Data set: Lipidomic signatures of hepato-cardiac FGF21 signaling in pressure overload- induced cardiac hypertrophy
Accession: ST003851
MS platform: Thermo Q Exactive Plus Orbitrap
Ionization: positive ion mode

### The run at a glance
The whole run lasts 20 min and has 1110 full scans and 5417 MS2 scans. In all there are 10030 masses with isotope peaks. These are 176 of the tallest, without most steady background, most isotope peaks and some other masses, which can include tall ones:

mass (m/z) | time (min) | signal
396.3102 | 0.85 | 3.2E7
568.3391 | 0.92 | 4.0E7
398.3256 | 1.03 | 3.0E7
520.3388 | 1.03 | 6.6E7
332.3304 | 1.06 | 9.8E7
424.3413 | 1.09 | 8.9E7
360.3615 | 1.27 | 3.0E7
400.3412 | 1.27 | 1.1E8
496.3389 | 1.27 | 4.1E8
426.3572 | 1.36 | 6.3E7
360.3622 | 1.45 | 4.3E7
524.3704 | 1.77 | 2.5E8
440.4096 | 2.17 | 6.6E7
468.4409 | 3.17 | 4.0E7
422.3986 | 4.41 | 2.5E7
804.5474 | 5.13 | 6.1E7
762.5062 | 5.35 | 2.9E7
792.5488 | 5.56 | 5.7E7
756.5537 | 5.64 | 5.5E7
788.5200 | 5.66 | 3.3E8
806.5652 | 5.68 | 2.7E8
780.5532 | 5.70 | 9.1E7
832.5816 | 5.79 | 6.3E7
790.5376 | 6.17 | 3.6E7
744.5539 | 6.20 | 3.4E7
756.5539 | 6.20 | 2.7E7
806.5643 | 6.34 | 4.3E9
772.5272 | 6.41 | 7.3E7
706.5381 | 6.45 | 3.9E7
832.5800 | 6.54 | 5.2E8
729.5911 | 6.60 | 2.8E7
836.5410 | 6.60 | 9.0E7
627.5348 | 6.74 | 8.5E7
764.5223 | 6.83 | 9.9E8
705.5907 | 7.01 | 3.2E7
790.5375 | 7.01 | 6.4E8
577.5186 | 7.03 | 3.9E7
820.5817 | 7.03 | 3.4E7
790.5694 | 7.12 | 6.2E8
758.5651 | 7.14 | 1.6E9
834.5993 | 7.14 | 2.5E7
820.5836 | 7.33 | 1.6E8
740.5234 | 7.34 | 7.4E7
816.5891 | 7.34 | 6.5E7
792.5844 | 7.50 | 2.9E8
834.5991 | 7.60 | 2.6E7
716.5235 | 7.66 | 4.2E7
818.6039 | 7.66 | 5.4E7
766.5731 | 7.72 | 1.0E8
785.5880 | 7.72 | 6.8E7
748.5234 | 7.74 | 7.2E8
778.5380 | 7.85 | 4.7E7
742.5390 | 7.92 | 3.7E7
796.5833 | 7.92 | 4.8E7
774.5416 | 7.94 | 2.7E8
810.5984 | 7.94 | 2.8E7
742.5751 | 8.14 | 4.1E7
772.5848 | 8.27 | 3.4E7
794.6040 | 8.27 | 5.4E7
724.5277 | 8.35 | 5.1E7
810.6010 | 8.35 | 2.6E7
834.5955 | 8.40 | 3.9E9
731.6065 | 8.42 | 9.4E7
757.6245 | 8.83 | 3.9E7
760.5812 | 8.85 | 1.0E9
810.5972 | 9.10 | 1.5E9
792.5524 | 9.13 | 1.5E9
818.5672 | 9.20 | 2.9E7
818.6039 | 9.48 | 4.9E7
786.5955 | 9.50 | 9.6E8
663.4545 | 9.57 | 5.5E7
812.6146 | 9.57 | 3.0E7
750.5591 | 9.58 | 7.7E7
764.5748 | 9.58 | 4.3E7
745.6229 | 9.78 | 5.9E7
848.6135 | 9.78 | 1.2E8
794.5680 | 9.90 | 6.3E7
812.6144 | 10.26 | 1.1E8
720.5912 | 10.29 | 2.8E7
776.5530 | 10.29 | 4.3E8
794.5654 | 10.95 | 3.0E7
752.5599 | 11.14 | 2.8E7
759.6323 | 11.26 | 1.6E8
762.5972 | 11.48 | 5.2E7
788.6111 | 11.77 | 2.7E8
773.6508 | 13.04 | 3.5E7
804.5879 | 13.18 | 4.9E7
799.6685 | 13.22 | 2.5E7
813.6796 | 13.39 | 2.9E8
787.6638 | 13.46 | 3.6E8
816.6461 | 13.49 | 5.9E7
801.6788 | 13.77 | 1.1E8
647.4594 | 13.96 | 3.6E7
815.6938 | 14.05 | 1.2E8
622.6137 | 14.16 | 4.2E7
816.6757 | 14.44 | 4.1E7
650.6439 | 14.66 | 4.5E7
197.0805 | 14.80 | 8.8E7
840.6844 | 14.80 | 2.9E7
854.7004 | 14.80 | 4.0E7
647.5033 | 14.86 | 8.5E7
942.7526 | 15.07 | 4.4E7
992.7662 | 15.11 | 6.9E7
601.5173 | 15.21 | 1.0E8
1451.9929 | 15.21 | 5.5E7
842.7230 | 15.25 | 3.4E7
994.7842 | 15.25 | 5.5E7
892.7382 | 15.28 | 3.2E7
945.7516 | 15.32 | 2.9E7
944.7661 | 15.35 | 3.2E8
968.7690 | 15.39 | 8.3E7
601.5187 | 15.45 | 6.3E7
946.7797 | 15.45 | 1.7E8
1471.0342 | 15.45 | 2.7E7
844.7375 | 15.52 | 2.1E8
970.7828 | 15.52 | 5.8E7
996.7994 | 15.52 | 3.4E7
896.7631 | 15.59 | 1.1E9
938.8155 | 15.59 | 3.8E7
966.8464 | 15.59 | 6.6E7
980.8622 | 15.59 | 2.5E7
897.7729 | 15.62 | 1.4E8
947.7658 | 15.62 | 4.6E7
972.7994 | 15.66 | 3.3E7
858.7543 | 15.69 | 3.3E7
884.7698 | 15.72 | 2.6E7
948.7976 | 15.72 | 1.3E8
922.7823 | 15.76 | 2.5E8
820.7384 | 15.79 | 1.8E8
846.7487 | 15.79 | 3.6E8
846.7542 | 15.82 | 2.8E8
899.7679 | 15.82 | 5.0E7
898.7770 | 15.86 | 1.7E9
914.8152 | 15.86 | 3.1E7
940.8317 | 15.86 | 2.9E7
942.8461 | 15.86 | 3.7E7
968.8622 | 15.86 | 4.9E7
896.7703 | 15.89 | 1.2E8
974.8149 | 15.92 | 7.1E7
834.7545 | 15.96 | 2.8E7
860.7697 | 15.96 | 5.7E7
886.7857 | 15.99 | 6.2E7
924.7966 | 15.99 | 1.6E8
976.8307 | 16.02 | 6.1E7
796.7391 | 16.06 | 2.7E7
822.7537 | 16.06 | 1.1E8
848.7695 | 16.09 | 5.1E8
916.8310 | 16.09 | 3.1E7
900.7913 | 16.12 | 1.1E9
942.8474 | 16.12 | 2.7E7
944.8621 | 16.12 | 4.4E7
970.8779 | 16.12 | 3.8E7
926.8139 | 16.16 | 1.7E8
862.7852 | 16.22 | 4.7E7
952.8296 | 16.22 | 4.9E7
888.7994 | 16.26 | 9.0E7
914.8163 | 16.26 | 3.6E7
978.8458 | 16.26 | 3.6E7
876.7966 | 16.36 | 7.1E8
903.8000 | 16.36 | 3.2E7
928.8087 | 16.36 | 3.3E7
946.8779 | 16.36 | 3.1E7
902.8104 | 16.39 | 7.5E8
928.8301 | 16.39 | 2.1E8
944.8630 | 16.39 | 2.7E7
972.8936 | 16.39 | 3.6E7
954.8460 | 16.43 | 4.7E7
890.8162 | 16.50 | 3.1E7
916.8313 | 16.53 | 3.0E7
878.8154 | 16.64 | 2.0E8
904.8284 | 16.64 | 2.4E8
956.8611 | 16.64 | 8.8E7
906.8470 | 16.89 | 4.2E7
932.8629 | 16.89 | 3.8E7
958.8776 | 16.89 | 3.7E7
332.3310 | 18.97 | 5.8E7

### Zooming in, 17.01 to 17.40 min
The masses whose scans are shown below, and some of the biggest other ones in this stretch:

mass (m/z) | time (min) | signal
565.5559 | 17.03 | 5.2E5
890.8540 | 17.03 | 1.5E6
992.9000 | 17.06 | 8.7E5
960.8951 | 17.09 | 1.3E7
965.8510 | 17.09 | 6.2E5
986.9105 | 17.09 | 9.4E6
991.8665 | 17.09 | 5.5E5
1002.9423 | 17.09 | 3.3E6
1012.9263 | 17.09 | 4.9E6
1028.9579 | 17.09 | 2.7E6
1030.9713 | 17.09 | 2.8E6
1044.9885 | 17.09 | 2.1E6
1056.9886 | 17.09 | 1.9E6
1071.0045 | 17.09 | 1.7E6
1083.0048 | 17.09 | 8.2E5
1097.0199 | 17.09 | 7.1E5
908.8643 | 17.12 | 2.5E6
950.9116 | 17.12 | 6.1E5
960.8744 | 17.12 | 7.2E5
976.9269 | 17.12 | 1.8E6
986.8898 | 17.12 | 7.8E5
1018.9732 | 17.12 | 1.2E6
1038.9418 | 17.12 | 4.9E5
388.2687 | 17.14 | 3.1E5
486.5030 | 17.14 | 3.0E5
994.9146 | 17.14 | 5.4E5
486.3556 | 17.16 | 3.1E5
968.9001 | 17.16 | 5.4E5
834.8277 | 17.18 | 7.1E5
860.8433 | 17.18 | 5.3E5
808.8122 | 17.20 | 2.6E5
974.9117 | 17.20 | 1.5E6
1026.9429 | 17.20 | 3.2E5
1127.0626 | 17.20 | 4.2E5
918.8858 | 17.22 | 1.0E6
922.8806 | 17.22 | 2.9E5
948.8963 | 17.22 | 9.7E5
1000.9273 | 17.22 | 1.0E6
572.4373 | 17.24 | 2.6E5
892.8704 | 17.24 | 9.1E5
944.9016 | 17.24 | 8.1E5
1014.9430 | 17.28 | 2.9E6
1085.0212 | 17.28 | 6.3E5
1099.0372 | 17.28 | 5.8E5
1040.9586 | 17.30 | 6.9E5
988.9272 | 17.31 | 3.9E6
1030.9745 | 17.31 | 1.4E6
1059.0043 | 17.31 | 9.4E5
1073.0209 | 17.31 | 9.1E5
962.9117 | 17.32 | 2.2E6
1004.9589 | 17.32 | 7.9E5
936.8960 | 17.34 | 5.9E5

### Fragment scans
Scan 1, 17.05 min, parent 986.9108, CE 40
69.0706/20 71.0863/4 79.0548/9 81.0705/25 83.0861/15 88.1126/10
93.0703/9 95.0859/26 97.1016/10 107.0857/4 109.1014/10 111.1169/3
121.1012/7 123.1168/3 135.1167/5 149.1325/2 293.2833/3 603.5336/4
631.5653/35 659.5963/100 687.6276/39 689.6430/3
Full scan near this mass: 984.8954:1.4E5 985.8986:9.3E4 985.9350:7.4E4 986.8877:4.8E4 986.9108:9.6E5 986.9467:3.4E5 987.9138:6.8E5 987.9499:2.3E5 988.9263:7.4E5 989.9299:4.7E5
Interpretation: The ion is C63H120NO6+. Estimated probability 1.00. Likely class: Glycerolipids.
Fragment ions: 687.6276: C45H83O4+; 659.5963: C43H79O4+; 631.5653: C41H75O4+; 603.5336: C39H71O4+; 135.1167: C10H15+; 121.1012: C9H13+; 109.1014: C8H13+; 107.0857: C8H11+; 97.1016: C7H13+; 95.0859: C7H11+; 93.0703: C7H9+; 83.0861: C6H11+; 81.0705: C6H9+; 79.0548: C6H7+; 69.0706: C5H9+

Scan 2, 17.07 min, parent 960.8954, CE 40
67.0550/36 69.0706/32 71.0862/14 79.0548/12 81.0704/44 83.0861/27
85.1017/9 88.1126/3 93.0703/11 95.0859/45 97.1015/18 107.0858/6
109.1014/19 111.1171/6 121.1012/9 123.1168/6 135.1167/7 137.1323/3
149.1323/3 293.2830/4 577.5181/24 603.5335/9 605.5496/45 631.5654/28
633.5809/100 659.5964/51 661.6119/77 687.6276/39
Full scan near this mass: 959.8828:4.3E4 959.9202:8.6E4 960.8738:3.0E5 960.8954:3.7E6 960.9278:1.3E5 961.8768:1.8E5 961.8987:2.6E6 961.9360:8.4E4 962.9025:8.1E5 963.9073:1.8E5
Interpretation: Lipid: TG 58:2 (C61H114O6, [M+NH4]+). Sum composition; the individual chains are not resolved.
Fragment ions: 687.6276: C45H83O4+; 661.6119: C43H81O4+; 659.5964: C43H79O4+; 633.5809: C41H77O4+; 631.5654: C41H75O4+; 605.5496: C39H73O4+; 603.5335: C39H71O4+; 577.5181: C37H69O4+; 135.1167: C10H15+; 123.1168: C9H15+; 121.1012: C9H13+; 111.1171: C8H15+; 109.1014: C8H13+; 107.0858: C8H11+; 97.1015: C7H13+; 95.0859: C7H11+; 93.0703: C7H9+; 85.1017: C6H13+; 83.0861: C6H11+; 81.0704: C6H9+; 79.0548: C6H7+; 71.0862: C5H11+; 69.0706: C5H9+; 67.0550: C5H7+

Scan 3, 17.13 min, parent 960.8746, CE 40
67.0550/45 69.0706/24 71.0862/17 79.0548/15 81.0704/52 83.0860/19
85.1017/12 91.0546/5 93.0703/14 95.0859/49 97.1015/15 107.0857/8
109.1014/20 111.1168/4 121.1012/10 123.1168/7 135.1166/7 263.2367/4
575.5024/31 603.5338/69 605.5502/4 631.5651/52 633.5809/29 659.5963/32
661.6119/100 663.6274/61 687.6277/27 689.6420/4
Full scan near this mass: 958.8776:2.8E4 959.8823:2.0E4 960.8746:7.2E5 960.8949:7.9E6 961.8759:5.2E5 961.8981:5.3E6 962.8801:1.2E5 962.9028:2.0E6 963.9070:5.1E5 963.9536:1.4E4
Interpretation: Best ion formula, uncertain: C61H116NO6+. The spectrum may be mixed.

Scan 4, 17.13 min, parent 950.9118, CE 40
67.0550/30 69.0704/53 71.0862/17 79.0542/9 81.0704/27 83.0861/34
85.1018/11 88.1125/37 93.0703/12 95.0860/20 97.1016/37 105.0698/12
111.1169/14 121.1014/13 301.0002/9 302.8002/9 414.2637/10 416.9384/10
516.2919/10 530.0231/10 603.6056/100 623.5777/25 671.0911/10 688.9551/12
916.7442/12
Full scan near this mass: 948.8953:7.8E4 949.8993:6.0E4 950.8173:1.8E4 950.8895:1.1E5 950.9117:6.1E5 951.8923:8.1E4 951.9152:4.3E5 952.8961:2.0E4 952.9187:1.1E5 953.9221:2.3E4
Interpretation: Best ion formula, uncertain: C60H120NO6+. A better scan would help confirm this. Estimated probability 0.69.
Fragment ions: 603.6056: C41H79O2+; 121.1014: C9H13+; 111.1169: C8H15+; 105.0698: C8H9+; 97.1016: C7H13+; 95.0860: C7H11+; 93.0703: C7H9+; 85.1018: C6H13+; 83.0861: C6H11+; 81.0704: C6H9+; 79.0542: C6H7+; 71.0862: C5H11+; 69.0704: C5H9+; 67.0550: C5H7+

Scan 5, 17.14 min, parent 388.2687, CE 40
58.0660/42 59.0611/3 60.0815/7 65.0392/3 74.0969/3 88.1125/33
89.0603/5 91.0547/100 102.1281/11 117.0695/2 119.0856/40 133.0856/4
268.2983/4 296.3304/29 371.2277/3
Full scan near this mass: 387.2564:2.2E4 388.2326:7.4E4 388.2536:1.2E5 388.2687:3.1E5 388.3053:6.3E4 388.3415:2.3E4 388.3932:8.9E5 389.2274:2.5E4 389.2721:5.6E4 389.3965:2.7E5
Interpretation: Candidate ion formulas, none certain: C20H38NO6+ 0.84; C21H42NOS2+ 0.13. If C20H38NO6+: peaks explained: 133.0856 C6H13O3+, 119.0856 C9H11+, 102.1281 C6H16N+, 91.0547 C7H7+, 89.0603 C4H9O2+, 88.1125 C5H14N+, 60.0815 C3H10N+, 58.0660 C3H8N+. The spectrum may be mixed.

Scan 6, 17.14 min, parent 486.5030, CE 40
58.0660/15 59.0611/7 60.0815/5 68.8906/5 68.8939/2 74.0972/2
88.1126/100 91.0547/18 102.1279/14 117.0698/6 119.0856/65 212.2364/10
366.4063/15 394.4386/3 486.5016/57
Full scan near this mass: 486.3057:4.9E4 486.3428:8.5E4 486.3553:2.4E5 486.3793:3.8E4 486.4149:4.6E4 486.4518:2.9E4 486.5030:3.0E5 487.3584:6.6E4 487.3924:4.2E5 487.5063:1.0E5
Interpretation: Candidate ion formulas, none certain: C34H64N+ 0.87. If C34H64N+: fragments: 119.0856 C9H11+, 117.0698 C9H9+, 102.1279 C6H16N+, 91.0547 C7H7+, 88.1126 C5H14N+, 60.0815 C3H10N+, 58.0660 C3H8N+. The spectrum may be mixed.

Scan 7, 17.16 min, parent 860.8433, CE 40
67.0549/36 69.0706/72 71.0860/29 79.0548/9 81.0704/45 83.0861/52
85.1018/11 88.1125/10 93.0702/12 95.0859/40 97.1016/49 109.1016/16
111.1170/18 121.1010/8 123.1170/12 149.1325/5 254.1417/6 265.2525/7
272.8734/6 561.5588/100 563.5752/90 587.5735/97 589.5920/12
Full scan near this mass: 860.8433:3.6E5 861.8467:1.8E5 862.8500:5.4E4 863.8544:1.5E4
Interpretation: By mass alone: 149.1325 C11H17+, 123.1170 C9H15+, 121.1010 C9H13+, 111.1170 C8H15+, 109.1016 C8H13+, 97.1016 C7H13+, 95.0859 C7H11+, 93.0702 C7H9+, 88.1125 C5H14N+, 85.1018 C6H13+, 83.0861 C6H11+, 81.0704 C6H9+, 79.0548 C6H7+, 71.0860 C5H11+, 69.0706 C5H9+, 67.0549 C5H7+.

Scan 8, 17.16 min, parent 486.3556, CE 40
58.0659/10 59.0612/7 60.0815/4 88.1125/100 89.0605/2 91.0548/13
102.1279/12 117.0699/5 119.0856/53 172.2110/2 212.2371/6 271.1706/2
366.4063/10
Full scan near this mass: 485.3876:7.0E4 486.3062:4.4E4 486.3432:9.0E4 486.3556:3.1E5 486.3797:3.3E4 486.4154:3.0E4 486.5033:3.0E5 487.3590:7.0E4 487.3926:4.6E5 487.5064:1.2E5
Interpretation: By mass alone: 119.0856 C9H11+, 102.1279 C6H16N+, 91.0548 C7H7+, 88.1125 C5H14N+, 59.0612 C2H7N2+, 58.0659 C3H8N+. Candidate ion formulas, none certain: C30H48NO4+ 0.36. The spectrum may be mixed.

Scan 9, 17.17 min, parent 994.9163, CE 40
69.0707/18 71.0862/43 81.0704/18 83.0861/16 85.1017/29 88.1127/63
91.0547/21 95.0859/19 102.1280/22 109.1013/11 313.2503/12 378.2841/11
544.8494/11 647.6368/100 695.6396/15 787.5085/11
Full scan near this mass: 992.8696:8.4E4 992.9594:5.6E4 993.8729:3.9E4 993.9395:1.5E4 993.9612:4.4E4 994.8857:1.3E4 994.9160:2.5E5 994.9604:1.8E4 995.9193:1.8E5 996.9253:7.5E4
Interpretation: Best ion formula, uncertain: C65H120NO5+. Another ion of the same compound would help confirm this. Estimated probability 0.58.
Fragment ions: 695.6396: C47H83O3+; 647.6368: C43H83O3+; 109.1013: C8H13+; 102.1280: C6H16N+; 95.0859: C7H11+; 91.0547: C7H7+; 88.1127: C5H14N+; 85.1017: C6H13+; 83.0861: C6H11+; 81.0704: C6H9+; 71.0862: C5H11+; 69.0707: C5H9+

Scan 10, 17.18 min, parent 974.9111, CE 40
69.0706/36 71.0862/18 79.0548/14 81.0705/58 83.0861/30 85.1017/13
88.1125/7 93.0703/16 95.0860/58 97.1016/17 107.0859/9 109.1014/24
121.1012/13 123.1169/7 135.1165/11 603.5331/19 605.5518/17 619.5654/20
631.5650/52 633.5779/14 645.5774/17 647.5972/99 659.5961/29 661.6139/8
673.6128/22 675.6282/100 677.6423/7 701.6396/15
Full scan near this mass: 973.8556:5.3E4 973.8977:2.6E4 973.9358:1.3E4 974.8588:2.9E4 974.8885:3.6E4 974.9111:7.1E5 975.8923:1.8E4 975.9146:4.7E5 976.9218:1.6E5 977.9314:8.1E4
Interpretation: triacylglycerol; TG 59:2; C62H116O6; [M+NH4]+.
Fragment ions: 677.6423: C44H85O4+; 675.6282: C44H83O4+; 673.6128: C44H81O4+; 661.6139: C43H81O4+; 659.5961: C43H79O4+; 647.5972: C42H79O4+; 631.5650: C41H75O4+; 619.5654: C40H75O4+; 605.5518: C39H73O4+; 603.5331: C39H71O4+; 135.1165: C10H15+; 123.1169: C9H15+; 121.1012: C9H13+; 109.1014: C8H13+; 107.0859: C8H11+; 97.1016: C7H13+; 95.0860: C7H11+; 93.0703: C7H9+; 88.1125: C5H14N+; 85.1017: C6H13+; 83.0861: C6H11+; 81.0705: C6H9+; 79.0548: C6H7+; 71.0862: C5H11+; 69.0706: C5H9+

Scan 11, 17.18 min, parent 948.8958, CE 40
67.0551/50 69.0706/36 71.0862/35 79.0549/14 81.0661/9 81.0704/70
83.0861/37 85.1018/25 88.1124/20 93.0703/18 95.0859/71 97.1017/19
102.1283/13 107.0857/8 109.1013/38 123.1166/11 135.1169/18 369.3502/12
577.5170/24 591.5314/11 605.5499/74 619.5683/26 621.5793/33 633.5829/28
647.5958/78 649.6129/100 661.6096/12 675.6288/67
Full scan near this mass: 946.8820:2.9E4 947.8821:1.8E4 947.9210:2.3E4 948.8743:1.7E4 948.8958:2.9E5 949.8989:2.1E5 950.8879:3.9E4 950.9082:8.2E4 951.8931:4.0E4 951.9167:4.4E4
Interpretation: The ion is C60H118NO6+. Estimated probability 0.94. Likely class: Glycerolipids.
Fragment ions: 675.6288: C44H83O4+; 649.6129: C42H81O4+; 647.5958: C42H79O4+; 633.5829: C41H77O4+; 619.5683: C40H75O4+; 605.5499: C39H73O4+; 135.1169: C10H15+; 123.1166: C9H15+; 109.1013: C8H13+; 107.0857: C8H11+; 97.1017: C7H13+; 95.0859: C7H11+; 93.0703: C7H9+; 85.1018: C6H13+; 83.0861: C6H11+; 81.0704: C6H9+; 79.0549: C6H7+; 71.0862: C5H11+; 69.0706: C5H9+; 67.0551: C5H7+

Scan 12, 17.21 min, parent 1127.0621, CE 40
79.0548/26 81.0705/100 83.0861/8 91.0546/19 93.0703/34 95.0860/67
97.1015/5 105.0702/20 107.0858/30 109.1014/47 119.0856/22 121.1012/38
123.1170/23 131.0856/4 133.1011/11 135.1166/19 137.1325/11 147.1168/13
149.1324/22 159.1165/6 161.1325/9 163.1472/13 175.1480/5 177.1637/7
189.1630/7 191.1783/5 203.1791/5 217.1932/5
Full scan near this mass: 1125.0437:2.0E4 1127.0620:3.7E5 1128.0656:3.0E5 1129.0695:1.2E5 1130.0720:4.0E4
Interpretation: Best ion formula, uncertain: C80H136NO+. Estimated probability 0.62.
Fragment ions: 203.1791: C15H23+; 177.1637: C13H21+; 175.1480: C13H19+; 161.1325: C12H17+; 159.1165: C12H15+; 149.1324: C11H17+; 147.1168: C11H15+; 137.1325: C10H17+; 135.1166: C10H15+; 133.1011: C10H13+; 131.0856: C10H11+; 123.1170: C9H15+; 121.1012: C9H13+; 119.0856: C9H11+; 109.1014: C8H13+; 107.0858: C8H11+; 105.0702: C8H9+; 97.1015: C7H13+; 95.0860: C7H11+; 93.0703: C7H9+; 91.0546: C7H7+; 83.0861: C6H11+; 81.0705: C6H9+; 79.0548: C6H7+
Structure candidates for C80H132O [M+NH4]+, most likely first: Dolichol-16, CC(C)=CCCC(C)=CCCC(C)=CCCC(C)=CCCC(C)=CCCC(C)=CCCC(C)=CCCC(C)=CCCC(C)=CCCC(C)=CCCC(C)=CCCC(C)=CCCC(C)=CCCC(C)=CCCC(C)=CCCC(C)CCO: 29%; something else: 71%

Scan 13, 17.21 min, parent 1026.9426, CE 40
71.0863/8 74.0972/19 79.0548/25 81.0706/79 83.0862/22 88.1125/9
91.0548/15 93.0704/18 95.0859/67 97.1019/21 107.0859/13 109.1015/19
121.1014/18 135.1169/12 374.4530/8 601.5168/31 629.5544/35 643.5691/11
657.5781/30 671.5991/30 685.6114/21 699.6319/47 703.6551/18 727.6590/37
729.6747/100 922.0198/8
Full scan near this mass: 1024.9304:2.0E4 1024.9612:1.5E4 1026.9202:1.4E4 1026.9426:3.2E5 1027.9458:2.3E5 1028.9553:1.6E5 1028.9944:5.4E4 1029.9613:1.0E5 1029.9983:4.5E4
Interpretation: Best ion formula, uncertain: C66H124NO6+.
Fragment ions: 729.6747: C48H89O4+; 727.6590: C48H87O4+; 699.6319: C46H83O4+; 685.6114: C45H81O4+; 671.5991: C44H79O4+; 643.5691: C42H75O4+; 629.5544: C41H73O4+; 135.1169: C10H15+; 121.1014: C9H13+; 109.1015: C8H13+; 107.0859: C8H11+; 97.1019: C7H13+; 95.0859: C7H11+; 93.0704: C7H9+; 91.0548: C7H7+; 83.0862: C6H11+; 81.0706: C6H9+; 79.0548: C6H7+; 71.0863: C5H11+

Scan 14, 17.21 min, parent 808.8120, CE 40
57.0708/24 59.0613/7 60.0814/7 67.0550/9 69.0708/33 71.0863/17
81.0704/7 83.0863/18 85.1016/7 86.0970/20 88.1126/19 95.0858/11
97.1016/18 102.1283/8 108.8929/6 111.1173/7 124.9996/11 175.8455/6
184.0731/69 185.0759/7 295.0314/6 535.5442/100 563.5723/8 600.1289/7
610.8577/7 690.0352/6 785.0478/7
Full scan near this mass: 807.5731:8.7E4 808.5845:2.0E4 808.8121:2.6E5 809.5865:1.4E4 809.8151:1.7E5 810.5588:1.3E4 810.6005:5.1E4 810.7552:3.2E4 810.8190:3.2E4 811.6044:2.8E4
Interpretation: By mass alone: 111.1173 C8H15+, 102.1283 C6H16N+, 97.1016 C7H13+, 95.0858 C7H11+, 88.1126 C5H14N+, 86.0970 C5H12N+, 85.1016 C6H13+, 83.0863 C6H11+, 81.0704 C6H9+, 71.0863 C5H11+, 69.0708 C5H9+, 67.0550 C5H7+, 60.0814 C3H10N+, 59.0613 C2H7N2+, 57.0708 C4H9+.

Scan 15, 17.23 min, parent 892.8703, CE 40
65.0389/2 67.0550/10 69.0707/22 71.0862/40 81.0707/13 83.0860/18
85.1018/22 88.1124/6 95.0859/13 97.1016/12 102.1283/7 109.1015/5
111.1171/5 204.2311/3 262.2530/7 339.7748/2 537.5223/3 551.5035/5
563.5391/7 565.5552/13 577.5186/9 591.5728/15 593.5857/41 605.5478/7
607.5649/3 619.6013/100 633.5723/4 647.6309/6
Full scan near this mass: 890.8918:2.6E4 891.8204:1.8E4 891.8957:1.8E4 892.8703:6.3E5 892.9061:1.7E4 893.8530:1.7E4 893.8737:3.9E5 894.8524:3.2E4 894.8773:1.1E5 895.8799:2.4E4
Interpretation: The ion is C57H114NO5+. Estimated probability 0.99. Likely class: Glycerolipids.
Fragment ions: 619.6013: C41H79O3+; 593.5857: C39H77O3+; 591.5728: C39H75O3+; 565.5552: C37H73O3+; 563.5391: C37H71O3+; 551.5035: C35H67O4+; 262.2530: C18H32N+; 111.1171: C8H15+; 109.1015: C8H13+; 97.1016: C7H13+; 95.0859: C7H11+; 85.1018: C6H13+; 83.0860: C6H11+; 81.0707: C6H9+; 71.0862: C5H11+; 69.0707: C5H9+; 67.0550: C5H7+

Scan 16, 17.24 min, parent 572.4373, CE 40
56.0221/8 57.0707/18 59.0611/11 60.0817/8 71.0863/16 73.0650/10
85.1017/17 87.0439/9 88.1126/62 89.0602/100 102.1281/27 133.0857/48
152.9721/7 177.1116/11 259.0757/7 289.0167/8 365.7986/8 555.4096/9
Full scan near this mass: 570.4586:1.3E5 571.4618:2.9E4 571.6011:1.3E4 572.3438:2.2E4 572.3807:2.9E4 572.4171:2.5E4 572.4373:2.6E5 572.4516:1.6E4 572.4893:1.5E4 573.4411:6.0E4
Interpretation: The ion is C28H62NO10+. Estimated probability 0.97. Likely class: Organooxygen compounds. A better scan would help confirm this.
Fragment ions: 555.4096: C28H59O10+ (loss of NH3); 177.1116: C8H17O4+; 133.0857: C6H13O3+; 89.0602: C4H9O2+; 87.0439: C4H7O2+; 85.1017: C6H13+; 73.0650: C4H9O+; 71.0863: C5H11+; 57.0707: C4H9+

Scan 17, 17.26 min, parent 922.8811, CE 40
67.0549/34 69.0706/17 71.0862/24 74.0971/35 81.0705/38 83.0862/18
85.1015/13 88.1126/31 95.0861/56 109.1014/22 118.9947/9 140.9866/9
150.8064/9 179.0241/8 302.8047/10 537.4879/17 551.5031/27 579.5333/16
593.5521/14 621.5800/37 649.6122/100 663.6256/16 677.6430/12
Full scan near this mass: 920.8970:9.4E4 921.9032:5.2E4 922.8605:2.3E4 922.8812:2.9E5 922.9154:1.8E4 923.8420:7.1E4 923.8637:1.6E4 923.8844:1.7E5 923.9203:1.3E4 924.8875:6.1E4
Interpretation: The ion is C58H116NO6+. Estimated probability 0.92. Likely class: Glycerolipids. A better scan would help confirm this.
Fragment ions: 677.6430: C44H85O4+; 649.6122: C42H81O4+; 621.5800: C40H77O4+; 593.5521: C38H73O4+; 579.5333: C37H71O4+; 551.5031: C35H67O4+; 537.4879: C34H65O4+; 109.1014: C8H13+; 95.0861: C7H11+; 85.1015: C6H13+; 83.0862: C6H11+; 81.0705: C6H9+; 71.0862: C5H11+; 69.0706: C5H9+; 67.0549: C5H7+

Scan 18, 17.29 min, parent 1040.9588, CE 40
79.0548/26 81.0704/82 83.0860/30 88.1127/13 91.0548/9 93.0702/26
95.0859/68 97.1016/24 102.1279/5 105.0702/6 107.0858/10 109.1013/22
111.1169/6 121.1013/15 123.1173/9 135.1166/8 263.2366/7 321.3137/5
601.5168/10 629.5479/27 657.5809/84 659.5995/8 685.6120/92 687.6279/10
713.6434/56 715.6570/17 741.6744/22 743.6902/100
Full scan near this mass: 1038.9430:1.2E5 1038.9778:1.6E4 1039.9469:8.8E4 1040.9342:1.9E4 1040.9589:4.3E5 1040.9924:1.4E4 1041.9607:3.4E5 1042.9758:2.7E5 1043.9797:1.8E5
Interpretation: The ion is C67H126NO6+. Estimated probability 0.95. Likely class: Glycerolipids.
Fragment ions: 743.6902: C49H91O4+; 741.6744: C49H89O4+; 713.6434: C47H85O4+; 687.6279: C45H83O4+; 685.6120: C45H81O4+; 659.5995: C43H79O4+; 657.5809: C43H77O4+; 263.2366: C18H31O+; 135.1166: C10H15+; 123.1173: C9H15+; 121.1013: C9H13+; 111.1169: C8H15+; 109.1013: C8H13+; 107.0858: C8H11+; 105.0702: C8H9+; 97.1016: C7H13+; 95.0859: C7H11+; 93.0702: C7H9+; 91.0548: C7H7+; 83.0860: C6H11+; 81.0704: C6H9+; 79.0548: C6H7+

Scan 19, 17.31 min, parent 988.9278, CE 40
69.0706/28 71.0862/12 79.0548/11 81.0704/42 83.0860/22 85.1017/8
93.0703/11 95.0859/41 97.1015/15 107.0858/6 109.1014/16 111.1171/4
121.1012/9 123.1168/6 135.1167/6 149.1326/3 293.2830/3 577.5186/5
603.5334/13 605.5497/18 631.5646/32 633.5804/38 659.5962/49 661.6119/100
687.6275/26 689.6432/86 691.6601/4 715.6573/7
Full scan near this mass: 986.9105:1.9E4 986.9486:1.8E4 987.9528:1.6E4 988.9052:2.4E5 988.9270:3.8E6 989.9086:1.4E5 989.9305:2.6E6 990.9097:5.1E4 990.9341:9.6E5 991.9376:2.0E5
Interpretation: Level 3: TG 60:2 | C63H118O6 | [M+NH4]+. Only the total of carbons and double bonds is known.
Fragment ions: 689.6432: C45H85O4+; 687.6275: C45H83O4+; 661.6119: C43H81O4+; 659.5962: C43H79O4+; 633.5804: C41H77O4+; 631.5646: C41H75O4+; 605.5497: C39H73O4+; 603.5334: C39H71O4+; 577.5186: C37H69O4+; 135.1167: C10H15+; 123.1168: C9H15+; 121.1012: C9H13+; 111.1171: C8H15+; 109.1014: C8H13+; 107.0858: C8H11+; 97.1015: C7H13+; 95.0859: C7H11+; 93.0703: C7H9+; 85.1017: C6H13+; 83.0860: C6H11+; 81.0704: C6H9+; 79.0548: C6H7+; 71.0862: C5H11+; 69.0706: C5H9+

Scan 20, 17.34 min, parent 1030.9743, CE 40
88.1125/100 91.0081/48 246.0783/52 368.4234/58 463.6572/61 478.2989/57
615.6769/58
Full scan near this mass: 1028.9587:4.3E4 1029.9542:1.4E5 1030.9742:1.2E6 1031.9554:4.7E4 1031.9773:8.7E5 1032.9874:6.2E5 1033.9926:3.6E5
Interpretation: Best ion formula, uncertain: C66H128NO6+.

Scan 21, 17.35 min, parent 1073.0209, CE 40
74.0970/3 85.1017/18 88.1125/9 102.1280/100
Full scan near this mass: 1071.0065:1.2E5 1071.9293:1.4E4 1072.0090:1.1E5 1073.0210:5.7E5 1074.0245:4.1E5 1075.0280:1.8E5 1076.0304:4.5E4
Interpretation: Best ion formula, uncertain: C69H134NO6+. Estimated probability 0.66.
Fragment ions: 85.1017: C6H13+

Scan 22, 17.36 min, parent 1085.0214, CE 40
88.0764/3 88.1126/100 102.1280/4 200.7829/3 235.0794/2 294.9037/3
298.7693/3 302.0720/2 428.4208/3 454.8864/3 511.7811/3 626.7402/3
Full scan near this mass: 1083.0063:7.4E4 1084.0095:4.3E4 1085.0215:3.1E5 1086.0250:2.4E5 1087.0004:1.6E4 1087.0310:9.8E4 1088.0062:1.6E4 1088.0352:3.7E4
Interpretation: Best ion formula, uncertain: C70H134NO6+. Estimated probability 0.79.

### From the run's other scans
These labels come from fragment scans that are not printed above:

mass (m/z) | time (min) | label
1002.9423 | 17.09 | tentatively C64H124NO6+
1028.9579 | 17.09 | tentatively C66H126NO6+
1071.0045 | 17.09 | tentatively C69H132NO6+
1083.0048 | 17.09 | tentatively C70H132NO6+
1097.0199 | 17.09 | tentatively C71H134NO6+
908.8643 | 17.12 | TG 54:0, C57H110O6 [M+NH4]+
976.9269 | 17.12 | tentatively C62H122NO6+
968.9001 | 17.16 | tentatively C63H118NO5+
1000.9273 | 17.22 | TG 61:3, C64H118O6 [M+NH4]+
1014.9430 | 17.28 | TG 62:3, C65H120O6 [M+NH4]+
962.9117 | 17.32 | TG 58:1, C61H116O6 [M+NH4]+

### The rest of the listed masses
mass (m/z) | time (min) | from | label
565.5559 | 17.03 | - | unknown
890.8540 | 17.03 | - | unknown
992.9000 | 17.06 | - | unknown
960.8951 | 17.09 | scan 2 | TG 58:2, C61H114O6 [M+NH4]+
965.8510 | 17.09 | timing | probably [M+Na]+ of the molecule that gives 960.8951 (TG 58:2)
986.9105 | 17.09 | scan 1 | C63H120NO6+
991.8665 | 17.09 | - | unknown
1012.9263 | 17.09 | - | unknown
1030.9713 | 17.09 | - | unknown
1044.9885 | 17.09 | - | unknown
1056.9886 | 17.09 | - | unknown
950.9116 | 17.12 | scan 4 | tentatively C60H120NO6+
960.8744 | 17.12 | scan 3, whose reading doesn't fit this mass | unknown
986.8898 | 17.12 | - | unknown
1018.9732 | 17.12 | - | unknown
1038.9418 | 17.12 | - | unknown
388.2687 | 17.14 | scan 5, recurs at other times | unknown (perhaps background, or a peak's tail)
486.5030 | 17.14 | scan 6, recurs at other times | unknown (perhaps background, or a peak's tail)
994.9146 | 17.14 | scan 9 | tentatively C65H120NO5+
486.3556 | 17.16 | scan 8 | unknown
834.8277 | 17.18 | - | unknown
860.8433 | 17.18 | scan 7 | unknown
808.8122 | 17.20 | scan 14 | unknown
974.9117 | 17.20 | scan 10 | TG 59:2, C62H116O6 [M+NH4]+
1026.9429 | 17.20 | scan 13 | tentatively C66H124NO6+
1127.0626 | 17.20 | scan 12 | tentatively C80H136NO+
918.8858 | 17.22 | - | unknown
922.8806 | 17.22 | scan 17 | probably C58H116NO6+
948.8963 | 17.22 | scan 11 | C60H118NO6+
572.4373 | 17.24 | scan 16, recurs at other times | probably C28H62NO10+ (perhaps background, or a peak's tail)
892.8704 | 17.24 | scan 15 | C57H114NO5+
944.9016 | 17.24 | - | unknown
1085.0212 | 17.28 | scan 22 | tentatively C70H134NO6+
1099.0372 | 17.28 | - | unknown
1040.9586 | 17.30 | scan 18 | C67H126NO6+
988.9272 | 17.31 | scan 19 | TG 60:2, C63H118O6 [M+NH4]+
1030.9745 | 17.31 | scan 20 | tentatively C66H128NO6+
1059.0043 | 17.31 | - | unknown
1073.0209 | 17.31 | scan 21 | tentatively C69H134NO6+
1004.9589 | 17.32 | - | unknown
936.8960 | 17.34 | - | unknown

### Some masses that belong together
- At 17.09 min, 2 masses probably come from one molecule, TG 58:2 (C61H114O6): 960.8951 [M+NH4]+ and 965.8510 [M+Na]+.